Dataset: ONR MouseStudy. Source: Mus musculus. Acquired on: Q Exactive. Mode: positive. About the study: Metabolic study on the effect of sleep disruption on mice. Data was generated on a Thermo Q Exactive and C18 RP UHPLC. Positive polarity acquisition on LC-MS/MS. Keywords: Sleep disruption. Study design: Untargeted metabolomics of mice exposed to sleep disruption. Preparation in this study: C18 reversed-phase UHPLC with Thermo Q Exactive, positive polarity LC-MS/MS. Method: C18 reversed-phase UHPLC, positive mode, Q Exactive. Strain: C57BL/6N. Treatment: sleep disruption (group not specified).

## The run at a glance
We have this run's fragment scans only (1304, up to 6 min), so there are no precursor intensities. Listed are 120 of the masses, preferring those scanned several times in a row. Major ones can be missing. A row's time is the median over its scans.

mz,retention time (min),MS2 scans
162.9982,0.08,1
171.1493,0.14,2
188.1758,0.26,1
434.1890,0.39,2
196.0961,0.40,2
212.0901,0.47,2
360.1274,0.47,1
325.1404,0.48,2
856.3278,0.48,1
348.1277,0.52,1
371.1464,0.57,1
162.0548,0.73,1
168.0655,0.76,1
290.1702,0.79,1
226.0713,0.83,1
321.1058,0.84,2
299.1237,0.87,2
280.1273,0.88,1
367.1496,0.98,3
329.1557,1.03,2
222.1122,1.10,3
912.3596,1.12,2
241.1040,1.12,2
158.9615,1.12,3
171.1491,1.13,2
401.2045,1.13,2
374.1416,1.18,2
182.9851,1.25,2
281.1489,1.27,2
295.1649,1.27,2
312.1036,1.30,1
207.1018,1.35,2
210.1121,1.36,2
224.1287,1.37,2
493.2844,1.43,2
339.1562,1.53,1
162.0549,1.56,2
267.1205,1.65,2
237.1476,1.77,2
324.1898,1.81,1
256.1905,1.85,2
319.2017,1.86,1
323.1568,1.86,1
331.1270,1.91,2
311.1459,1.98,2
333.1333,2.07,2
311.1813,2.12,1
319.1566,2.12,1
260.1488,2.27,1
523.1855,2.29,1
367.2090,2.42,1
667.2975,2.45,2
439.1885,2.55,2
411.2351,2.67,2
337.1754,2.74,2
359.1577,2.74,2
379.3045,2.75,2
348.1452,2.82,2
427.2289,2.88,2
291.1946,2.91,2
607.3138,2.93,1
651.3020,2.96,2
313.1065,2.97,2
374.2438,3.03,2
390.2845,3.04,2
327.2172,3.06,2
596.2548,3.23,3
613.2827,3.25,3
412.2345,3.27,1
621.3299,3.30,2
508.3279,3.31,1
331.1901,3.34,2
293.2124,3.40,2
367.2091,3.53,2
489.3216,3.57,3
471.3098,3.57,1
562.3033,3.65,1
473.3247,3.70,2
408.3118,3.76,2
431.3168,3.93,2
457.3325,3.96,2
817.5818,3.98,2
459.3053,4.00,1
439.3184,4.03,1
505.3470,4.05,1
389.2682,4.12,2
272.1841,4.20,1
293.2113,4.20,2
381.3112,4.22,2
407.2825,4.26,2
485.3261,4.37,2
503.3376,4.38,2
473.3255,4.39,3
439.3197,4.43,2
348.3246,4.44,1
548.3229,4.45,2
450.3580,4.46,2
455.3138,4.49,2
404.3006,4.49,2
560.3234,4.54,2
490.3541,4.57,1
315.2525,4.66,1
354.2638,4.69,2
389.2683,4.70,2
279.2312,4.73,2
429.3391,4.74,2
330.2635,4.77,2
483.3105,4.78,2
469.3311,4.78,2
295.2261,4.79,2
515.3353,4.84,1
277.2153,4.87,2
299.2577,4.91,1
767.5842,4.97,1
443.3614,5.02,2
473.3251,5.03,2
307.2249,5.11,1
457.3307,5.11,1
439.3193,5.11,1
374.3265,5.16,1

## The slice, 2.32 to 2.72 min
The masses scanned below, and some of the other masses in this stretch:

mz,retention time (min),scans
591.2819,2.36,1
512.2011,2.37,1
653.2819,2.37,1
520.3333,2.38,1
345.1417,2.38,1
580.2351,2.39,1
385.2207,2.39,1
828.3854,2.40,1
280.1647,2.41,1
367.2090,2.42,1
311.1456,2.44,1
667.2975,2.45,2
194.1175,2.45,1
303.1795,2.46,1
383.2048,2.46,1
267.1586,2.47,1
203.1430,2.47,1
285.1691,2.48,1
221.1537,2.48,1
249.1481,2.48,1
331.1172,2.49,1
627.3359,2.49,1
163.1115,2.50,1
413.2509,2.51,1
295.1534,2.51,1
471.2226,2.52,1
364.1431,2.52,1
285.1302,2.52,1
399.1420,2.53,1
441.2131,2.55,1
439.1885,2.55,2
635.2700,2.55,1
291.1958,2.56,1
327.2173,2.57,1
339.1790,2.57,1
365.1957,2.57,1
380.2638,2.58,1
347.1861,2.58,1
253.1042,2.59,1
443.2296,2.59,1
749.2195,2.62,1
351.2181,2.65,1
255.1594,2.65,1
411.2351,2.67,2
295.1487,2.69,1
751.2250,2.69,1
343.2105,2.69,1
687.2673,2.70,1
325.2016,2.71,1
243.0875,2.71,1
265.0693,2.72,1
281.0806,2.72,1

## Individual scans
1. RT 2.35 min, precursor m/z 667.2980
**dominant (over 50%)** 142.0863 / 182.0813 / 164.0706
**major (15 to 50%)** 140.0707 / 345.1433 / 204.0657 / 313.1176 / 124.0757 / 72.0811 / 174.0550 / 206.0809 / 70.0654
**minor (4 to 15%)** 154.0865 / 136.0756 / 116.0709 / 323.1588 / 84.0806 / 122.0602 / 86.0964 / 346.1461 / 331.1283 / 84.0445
Best ion formula, uncertain: C34H43N4O10+. Confidence 0.59.
Peak formulas, by exact mass: 345.1433 C18H21N2O5+; 331.1283 C17H19N2O5+; 323.1588 C16H23N2O5+; 313.1176 C17H17N2O4+; 206.0809 C11H12NO3+; 204.0657 C11H10NO3+; 182.0813 C9H12NO3+; 174.0550 C10H8NO2+; 164.0706 C9H10NO2+; 154.0865 C8H12NO2+; 142.0863 C7H12NO2+; 140.0707 C7H10NO2+; 136.0756 C8H10NO+; 124.0757 C7H10NO+; 122.0602 C7H8NO+; 116.0709 C5H10NO2+; 86.0964 C5H12N+; 84.0806 C5H10N+; 84.0445 C4H6NO+; 72.0811 C4H10N+; 70.0654 C4H8N+

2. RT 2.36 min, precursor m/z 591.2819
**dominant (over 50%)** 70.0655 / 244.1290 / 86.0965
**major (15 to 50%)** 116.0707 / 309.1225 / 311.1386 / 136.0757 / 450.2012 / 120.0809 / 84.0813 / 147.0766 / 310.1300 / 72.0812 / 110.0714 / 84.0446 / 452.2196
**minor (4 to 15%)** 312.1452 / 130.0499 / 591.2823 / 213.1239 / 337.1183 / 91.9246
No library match. No formula scored well. Small ions: 130.0499 C5H8NO3+, 120.0809 C8H10N+, 116.0707 C5H10NO2+, 86.0965 C5H12N+, 84.0813 C5H10N+, 84.0446 C4H6NO+, 72.0812 C4H10N+, 70.0655 C4H8N+. Possible markers: 120.0809 (phenylalanine immonium), 86.0965 (leucine or isoleucine immonium), 84.0813 (lysine or pipecolate immonium).

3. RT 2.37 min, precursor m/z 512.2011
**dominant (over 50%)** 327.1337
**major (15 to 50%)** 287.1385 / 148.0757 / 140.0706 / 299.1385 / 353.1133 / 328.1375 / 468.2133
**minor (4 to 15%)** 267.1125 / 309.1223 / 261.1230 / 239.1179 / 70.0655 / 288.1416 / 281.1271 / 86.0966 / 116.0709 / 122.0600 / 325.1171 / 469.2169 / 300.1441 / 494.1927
Best ion formula, uncertain: C26H30N3O8+. Confidence 0.75.
Peak formulas, by exact mass: 494.1927 C26H28N3O7+; 468.2133 C25H30N3O6+; 353.1133 C19H17N2O5+; 327.1337 C18H19N2O4+; 325.1171 C18H17N2O4+; 309.1223 C18H17N2O3+; 299.1385 C17H19N2O3+; 287.1385 C16H19N2O3+; 281.1271 C17H17N2O2+; 267.1125 C16H15N2O2+; 261.1230 C14H17N2O3+; 239.1179 C15H15N2O+; 148.0757 C9H10NO+; 140.0706 C7H10NO2+; 122.0600 C7H8NO+; 116.0709 C5H10NO2+; 86.0966 C5H12N+; 70.0655 C4H8N+

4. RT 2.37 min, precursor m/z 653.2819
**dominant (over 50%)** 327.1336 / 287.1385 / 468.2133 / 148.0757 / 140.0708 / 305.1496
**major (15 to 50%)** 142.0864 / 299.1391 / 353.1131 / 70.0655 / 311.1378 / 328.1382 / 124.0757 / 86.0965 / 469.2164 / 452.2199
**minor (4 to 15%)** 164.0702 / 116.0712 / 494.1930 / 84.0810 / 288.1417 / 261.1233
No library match. No formula scored well. Small ions: 116.0712 C5H10NO2+, 86.0965 C5H12N+, 84.0810 C5H10N+, 70.0655 C4H8N+. Possible markers: 86.0965 (leucine or isoleucine immonium), 70.0655 (proline immonium).

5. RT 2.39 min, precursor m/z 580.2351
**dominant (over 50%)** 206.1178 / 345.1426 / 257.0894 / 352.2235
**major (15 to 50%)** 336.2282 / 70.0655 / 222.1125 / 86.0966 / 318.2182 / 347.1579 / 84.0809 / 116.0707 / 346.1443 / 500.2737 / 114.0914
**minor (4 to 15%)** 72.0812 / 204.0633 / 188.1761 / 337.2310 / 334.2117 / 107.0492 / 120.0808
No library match. No formula scored well. Small ions: 120.0808 C8H10N+, 116.0707 C5H10NO2+, 86.0966 C5H12N+, 84.0809 C5H10N+, 72.0812 C4H10N+, 70.0655 C4H8N+. Possible markers: 86.0966 (leucine or isoleucine immonium), 84.0809 (lysine or pipecolate immonium), 70.0655 (proline immonium).

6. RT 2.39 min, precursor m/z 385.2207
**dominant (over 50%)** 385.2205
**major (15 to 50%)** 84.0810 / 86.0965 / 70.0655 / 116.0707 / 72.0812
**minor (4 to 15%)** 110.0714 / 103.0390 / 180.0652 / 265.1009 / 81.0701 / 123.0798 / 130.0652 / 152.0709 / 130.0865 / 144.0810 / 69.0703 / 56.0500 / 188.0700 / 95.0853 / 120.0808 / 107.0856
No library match. No formula scored well. Small ions: 144.0810 C10H10N+, 130.0652 C9H8N+, 120.0808 C8H10N+, 116.0707 C5H10NO2+, 107.0856 C8H11+, 103.0390 C4H7O3+, 95.0853 C7H11+, 86.0965 C5H12N+, 84.0810 C5H10N+, 81.0701 C6H9+, 72.0812 C4H10N+, 70.0655 C4H8N+, 69.0703 C5H9+, 56.0500 C3H6N+. Possible markers: 130.0652 (indole methylene), 86.0965 (leucine or isoleucine immonium), 84.0810 (lysine or pipecolate immonium).

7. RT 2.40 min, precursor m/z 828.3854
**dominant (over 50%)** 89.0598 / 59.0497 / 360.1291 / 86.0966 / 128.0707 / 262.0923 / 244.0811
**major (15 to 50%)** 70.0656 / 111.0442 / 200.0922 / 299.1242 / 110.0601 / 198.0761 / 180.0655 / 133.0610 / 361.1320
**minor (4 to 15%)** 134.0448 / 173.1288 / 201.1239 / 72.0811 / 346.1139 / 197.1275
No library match. No formula scored well. Small ions: 89.0598 C4H9O2+, 86.0966 C5H12N+, 72.0811 C4H10N+, 70.0656 C4H8N+, 59.0497 C3H7O+. Possible markers: 89.0598 (polyethylene glycol unit), 86.0966 (leucine or isoleucine immonium), 70.0656 (proline immonium).

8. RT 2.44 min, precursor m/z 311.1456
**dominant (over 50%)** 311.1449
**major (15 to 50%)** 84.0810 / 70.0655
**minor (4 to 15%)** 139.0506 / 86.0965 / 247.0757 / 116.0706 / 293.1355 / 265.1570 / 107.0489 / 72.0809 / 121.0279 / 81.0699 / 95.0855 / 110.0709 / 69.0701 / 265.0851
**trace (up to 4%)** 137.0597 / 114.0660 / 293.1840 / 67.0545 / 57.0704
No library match. Candidate ion formulas, none certain: C12H19N6O4+ 0.65. If right, neutral C12H18N6O4, [M+H]+. Under C12H19N6O4+: fragment formulas: 293.1355 C12H17N6O3+, 139.0506 C6H7N2O2+, 137.0597 C8H9O2+, 121.0279 C7H5O2+, 116.0706 C5H10NO2+, 114.0660 C4H8N3O+, 110.0709 C5H8N3+, 107.0489 C7H7O+, 95.0855 C7H11+, 86.0965 C5H12N+, 84.0810 C5H10N+, 81.0699 C6H9+, 72.0809 C4H10N+, 70.0655 C4H8N+, 69.0701 C5H9+, 67.0545 C5H7+, 57.0704 C4H9+. Mass differences fit H2O to 293.1355.

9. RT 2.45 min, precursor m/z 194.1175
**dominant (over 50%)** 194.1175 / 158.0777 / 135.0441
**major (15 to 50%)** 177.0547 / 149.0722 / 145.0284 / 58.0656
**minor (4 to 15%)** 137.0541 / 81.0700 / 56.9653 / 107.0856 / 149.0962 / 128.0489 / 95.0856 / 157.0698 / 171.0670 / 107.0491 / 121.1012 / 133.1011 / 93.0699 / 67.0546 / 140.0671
Likely formula C11H15NO2 ([M+H]+, ion C11H16NO2+). Much of the strong signal is not assigned to this ion.

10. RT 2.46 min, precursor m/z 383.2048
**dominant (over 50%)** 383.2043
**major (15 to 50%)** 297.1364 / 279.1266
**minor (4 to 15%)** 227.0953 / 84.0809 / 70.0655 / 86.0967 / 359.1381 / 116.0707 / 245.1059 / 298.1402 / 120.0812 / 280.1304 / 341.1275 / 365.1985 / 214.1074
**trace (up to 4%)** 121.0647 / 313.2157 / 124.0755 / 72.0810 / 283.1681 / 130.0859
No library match. No formula scored well. Small ions: 120.0812 C8H10N+, 116.0707 C5H10NO2+, 86.0967 C5H12N+, 84.0809 C5H10N+, 72.0810 C4H10N+, 70.0655 C4H8N+. Possible markers: 120.0812 (phenylalanine immonium), 86.0967 (leucine or isoleucine immonium), 84.0809 (lysine or pipecolate immonium).

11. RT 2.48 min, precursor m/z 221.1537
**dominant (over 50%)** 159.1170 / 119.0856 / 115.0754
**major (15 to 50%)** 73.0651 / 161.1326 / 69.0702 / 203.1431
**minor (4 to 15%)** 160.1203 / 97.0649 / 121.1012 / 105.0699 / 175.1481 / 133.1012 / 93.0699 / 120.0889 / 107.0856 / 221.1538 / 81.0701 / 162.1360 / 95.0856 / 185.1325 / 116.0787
Likely formula C14H20O2 ([M+H]+, ion C14H21O2+). Confidence 0.90.
Peak formulas, by exact mass: 221.1538 precursor; 203.1431 C14H19O+; 185.1325 C14H17+; 175.1481 C13H19+; 161.1326 C12H17+; 159.1170 C12H15+; 119.0856 C9H11+; 115.0754 C6H11O2+; 107.0856 C8H11+; 105.0699 C8H9+; 97.0649 C6H9O+; 95.0856 C7H11+; 93.0699 C7H9+; 81.0701 C6H9+; 73.0651 C4H9O+; 69.0702 C5H9+

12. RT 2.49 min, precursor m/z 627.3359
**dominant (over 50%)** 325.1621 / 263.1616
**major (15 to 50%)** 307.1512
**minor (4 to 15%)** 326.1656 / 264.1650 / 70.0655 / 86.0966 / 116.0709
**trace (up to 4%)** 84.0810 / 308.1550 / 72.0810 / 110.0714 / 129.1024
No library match. No formula scored well. Small ions: 86.0966 C5H12N+, 70.0655 C4H8N+.

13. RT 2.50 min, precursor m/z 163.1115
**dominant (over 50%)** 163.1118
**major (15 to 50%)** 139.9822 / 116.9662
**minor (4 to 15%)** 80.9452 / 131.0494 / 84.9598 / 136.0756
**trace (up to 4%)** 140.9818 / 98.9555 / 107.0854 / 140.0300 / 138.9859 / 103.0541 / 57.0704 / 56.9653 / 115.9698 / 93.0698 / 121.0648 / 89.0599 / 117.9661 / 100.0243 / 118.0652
Best ion formula, uncertain: C11H15O+. This ion alone may not settle the call.

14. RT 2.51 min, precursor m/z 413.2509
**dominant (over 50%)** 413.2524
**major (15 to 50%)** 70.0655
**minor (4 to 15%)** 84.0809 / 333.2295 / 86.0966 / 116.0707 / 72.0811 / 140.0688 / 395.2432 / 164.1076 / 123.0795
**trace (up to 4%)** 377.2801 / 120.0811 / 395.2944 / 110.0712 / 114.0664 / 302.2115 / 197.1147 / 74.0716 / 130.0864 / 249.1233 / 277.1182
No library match. No formula scored well. Small ions: 164.1076 C10H14NO+, 120.0811 C8H10N+, 116.0707 C5H10NO2+, 86.0966 C5H12N+, 84.0809 C5H10N+, 74.0716 C2H8N3+, 72.0811 C4H10N+, 70.0655 C4H8N+. Possible markers: 120.0811 (phenylalanine immonium), 86.0966 (leucine or isoleucine immonium), 84.0809 (lysine or pipecolate immonium).

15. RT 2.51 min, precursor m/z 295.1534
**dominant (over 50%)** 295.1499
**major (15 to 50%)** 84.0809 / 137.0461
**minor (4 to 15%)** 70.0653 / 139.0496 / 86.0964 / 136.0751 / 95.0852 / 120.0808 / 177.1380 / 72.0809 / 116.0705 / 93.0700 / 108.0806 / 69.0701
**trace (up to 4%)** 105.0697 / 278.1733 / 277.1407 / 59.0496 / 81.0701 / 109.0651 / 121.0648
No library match. No formula scored well. Small ions: 120.0808 C8H10N+, 116.0705 C5H10NO2+, 108.0806 C7H10N+, 105.0697 C8H9+, 95.0852 C7H11+, 93.0700 C7H9+, 86.0964 C5H12N+, 84.0809 C5H10N+, 81.0701 C6H9+, 72.0809 C4H10N+, 70.0653 C4H8N+, 69.0701 C5H9+, 59.0496 C3H7O+. Possible markers: 120.0808 (phenylalanine immonium), 86.0964 (leucine or isoleucine immonium), 84.0809 (lysine or pipecolate immonium).

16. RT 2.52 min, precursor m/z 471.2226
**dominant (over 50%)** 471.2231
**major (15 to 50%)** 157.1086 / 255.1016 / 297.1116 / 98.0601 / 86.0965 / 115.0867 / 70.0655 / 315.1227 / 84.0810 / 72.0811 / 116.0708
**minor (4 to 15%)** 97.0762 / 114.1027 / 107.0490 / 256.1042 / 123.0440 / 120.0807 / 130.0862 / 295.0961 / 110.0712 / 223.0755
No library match. No formula scored well. Small ions: 120.0807 C8H10N+, 116.0708 C5H10NO2+, 115.0867 C5H11N2O+, 97.0762 C5H9N2+, 86.0965 C5H12N+, 84.0810 C5H10N+, 72.0811 C4H10N+, 70.0655 C4H8N+. Possible markers: 120.0807 (phenylalanine immonium), 86.0965 (leucine or isoleucine immonium), 84.0810 (lysine or pipecolate immonium).

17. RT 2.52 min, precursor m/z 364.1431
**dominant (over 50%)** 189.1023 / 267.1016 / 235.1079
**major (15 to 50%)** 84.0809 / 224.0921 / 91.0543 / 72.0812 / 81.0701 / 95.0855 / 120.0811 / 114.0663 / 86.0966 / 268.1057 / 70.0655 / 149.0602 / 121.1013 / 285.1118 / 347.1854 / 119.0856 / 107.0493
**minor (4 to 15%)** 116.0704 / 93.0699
Best ion formula, uncertain: C15H26NO7S+. This scan alone may not settle the call. Confidence 0.70.
Peak formulas, by exact mass: 224.0921 C11H14NO4+; 149.0602 C9H9O2+; 120.0811 C8H10N+; 119.0856 C9H11+; 116.0704 C5H10NO2+; 107.0493 C7H7O+; 95.0855 C7H11+; 93.0699 C7H9+; 91.0543 C7H7+; 86.0966 C5H12N+; 84.0809 C5H10N+; 81.0701 C6H9+; 72.0812 C4H10N+; 70.0655 C4H8N+

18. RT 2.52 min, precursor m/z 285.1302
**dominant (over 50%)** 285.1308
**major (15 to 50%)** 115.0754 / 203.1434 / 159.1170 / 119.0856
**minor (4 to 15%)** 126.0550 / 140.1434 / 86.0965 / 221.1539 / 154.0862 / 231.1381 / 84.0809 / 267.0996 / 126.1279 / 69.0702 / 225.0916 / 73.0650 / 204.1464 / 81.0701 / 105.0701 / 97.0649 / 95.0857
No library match. No formula scored well. Small ions: 159.1170 C12H15+, 119.0856 C9H11+, 105.0701 C8H9+, 95.0857 C7H11+, 84.0809 C5H10N+, 81.0701 C6H9+, 69.0702 C5H9+. Possible markers: 84.0809 (lysine or pipecolate immonium).

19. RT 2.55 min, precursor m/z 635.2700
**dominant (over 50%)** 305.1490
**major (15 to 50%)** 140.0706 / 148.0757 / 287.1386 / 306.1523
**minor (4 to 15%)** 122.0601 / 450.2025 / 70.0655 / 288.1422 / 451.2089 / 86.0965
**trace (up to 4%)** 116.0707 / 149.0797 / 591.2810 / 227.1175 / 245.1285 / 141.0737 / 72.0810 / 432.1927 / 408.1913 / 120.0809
Likely formula C33H38N4O9 ([M+H]+, ion C33H39N4O9+). This scan alone may not settle the call. Confidence 0.84.
Peak formulas, by exact mass: 450.2025 C25H28N3O5+; 305.1490 C16H21N2O4+; 287.1386 C16H19N2O3+; 148.0757 C9H10NO+; 140.0706 C7H10NO2+; 122.0601 C7H8NO+; 86.0965 C5H12N+; 70.0655 C4H8N+

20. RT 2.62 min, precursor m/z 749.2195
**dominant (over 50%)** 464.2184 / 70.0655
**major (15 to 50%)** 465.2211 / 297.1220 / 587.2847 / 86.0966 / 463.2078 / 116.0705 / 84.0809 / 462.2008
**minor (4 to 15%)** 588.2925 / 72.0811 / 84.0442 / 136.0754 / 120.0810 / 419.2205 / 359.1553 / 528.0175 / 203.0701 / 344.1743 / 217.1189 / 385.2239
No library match. No formula scored well. Small ions: 120.0810 C8H10N+, 116.0705 C5H10NO2+, 86.0966 C5H12N+, 84.0809 C5H10N+, 84.0442 C4H6NO+, 72.0811 C4H10N+, 70.0655 C4H8N+. Possible markers: 86.0966 (leucine or isoleucine immonium), 84.0809 (lysine or pipecolate immonium), 70.0655 (proline immonium).

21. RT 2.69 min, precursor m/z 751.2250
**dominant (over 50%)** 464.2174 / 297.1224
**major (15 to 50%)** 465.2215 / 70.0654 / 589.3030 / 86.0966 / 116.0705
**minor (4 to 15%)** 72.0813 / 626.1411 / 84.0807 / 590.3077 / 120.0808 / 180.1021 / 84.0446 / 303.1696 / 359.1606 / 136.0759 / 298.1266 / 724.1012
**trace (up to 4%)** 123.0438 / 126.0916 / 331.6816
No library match. No formula scored well. Small ions: 120.0808 C8H10N+, 116.0705 C5H10NO2+, 86.0966 C5H12N+, 84.0807 C5H10N+, 84.0446 C4H6NO+, 72.0813 C4H10N+, 70.0654 C4H8N+. Possible markers: 86.0966 (leucine or isoleucine immonium), 70.0654 (proline immonium).

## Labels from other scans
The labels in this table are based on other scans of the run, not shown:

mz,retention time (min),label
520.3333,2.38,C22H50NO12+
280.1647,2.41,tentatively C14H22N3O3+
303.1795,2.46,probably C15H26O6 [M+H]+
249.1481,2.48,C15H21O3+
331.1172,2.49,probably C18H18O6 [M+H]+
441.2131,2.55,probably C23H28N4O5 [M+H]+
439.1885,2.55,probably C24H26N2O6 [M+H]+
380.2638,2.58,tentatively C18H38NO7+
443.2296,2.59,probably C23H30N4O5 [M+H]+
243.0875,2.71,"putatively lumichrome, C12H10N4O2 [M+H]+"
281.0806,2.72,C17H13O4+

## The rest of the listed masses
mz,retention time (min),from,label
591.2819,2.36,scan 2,unknown
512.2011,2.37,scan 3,tentatively C26H30N3O8+
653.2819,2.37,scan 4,unknown
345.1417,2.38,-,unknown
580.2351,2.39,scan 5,unknown
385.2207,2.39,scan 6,unknown
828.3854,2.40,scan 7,unknown
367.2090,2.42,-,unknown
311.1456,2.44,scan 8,unknown
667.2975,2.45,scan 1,tentatively C34H43N4O10+
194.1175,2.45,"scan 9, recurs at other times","probably C11H15NO2 [M+H]+ (the spectrum may be mixed) (perhaps background, or a peak's tail)"
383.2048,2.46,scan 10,unknown
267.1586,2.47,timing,probably [M+H-2H2O]+ of the molecule that gives 303.1795 (C15H26O6)
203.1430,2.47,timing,probably [M+H-H2O]+ of the molecule that gives 221.1537 (C14H20O2)
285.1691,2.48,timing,probably [M+H-H2O]+ of the molecule that gives 303.1795 (C15H26O6)
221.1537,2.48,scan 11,probably C14H20O2 [M+H]+
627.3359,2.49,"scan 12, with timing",probably [2M+Na]+ of the molecule that gives 303.1795 (C15H26O6)
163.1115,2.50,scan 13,tentatively C11H15O+
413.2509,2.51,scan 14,unknown
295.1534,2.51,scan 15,unknown
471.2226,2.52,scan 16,unknown
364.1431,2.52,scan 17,tentatively C15H26NO7S+
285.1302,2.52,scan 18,unknown
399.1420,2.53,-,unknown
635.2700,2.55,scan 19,probably C33H38N4O9 [M+H]+
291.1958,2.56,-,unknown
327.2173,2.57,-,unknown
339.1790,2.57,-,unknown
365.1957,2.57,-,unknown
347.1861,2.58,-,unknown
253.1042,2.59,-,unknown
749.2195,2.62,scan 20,unknown
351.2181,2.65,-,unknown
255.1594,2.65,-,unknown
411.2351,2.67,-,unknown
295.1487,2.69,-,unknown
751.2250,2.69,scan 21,unknown
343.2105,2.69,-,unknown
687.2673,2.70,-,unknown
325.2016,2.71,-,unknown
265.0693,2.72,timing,probably [M+Na]+ of the molecule that gives 243.0875 (putatively lumichrome)

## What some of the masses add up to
- At 2.46 min, 4 masses probably come from one molecule, C15H26O6: 303.1795 [M+H]+, 285.1691 [M+H-H2O]+, 267.1586 [M+H-2H2O]+ and 627.3359 [2M+Na]+.
- At 2.48 min, 2 masses probably come from one molecule, C14H20O2: 221.1537 [M+H]+ and 203.1430 [M+H-H2O]+.
- At 2.71 min, 2 masses probably come from one molecule, putatively lumichrome (C12H10N4O2): 243.0875 [M+H]+ and 265.0693 [M+Na]+.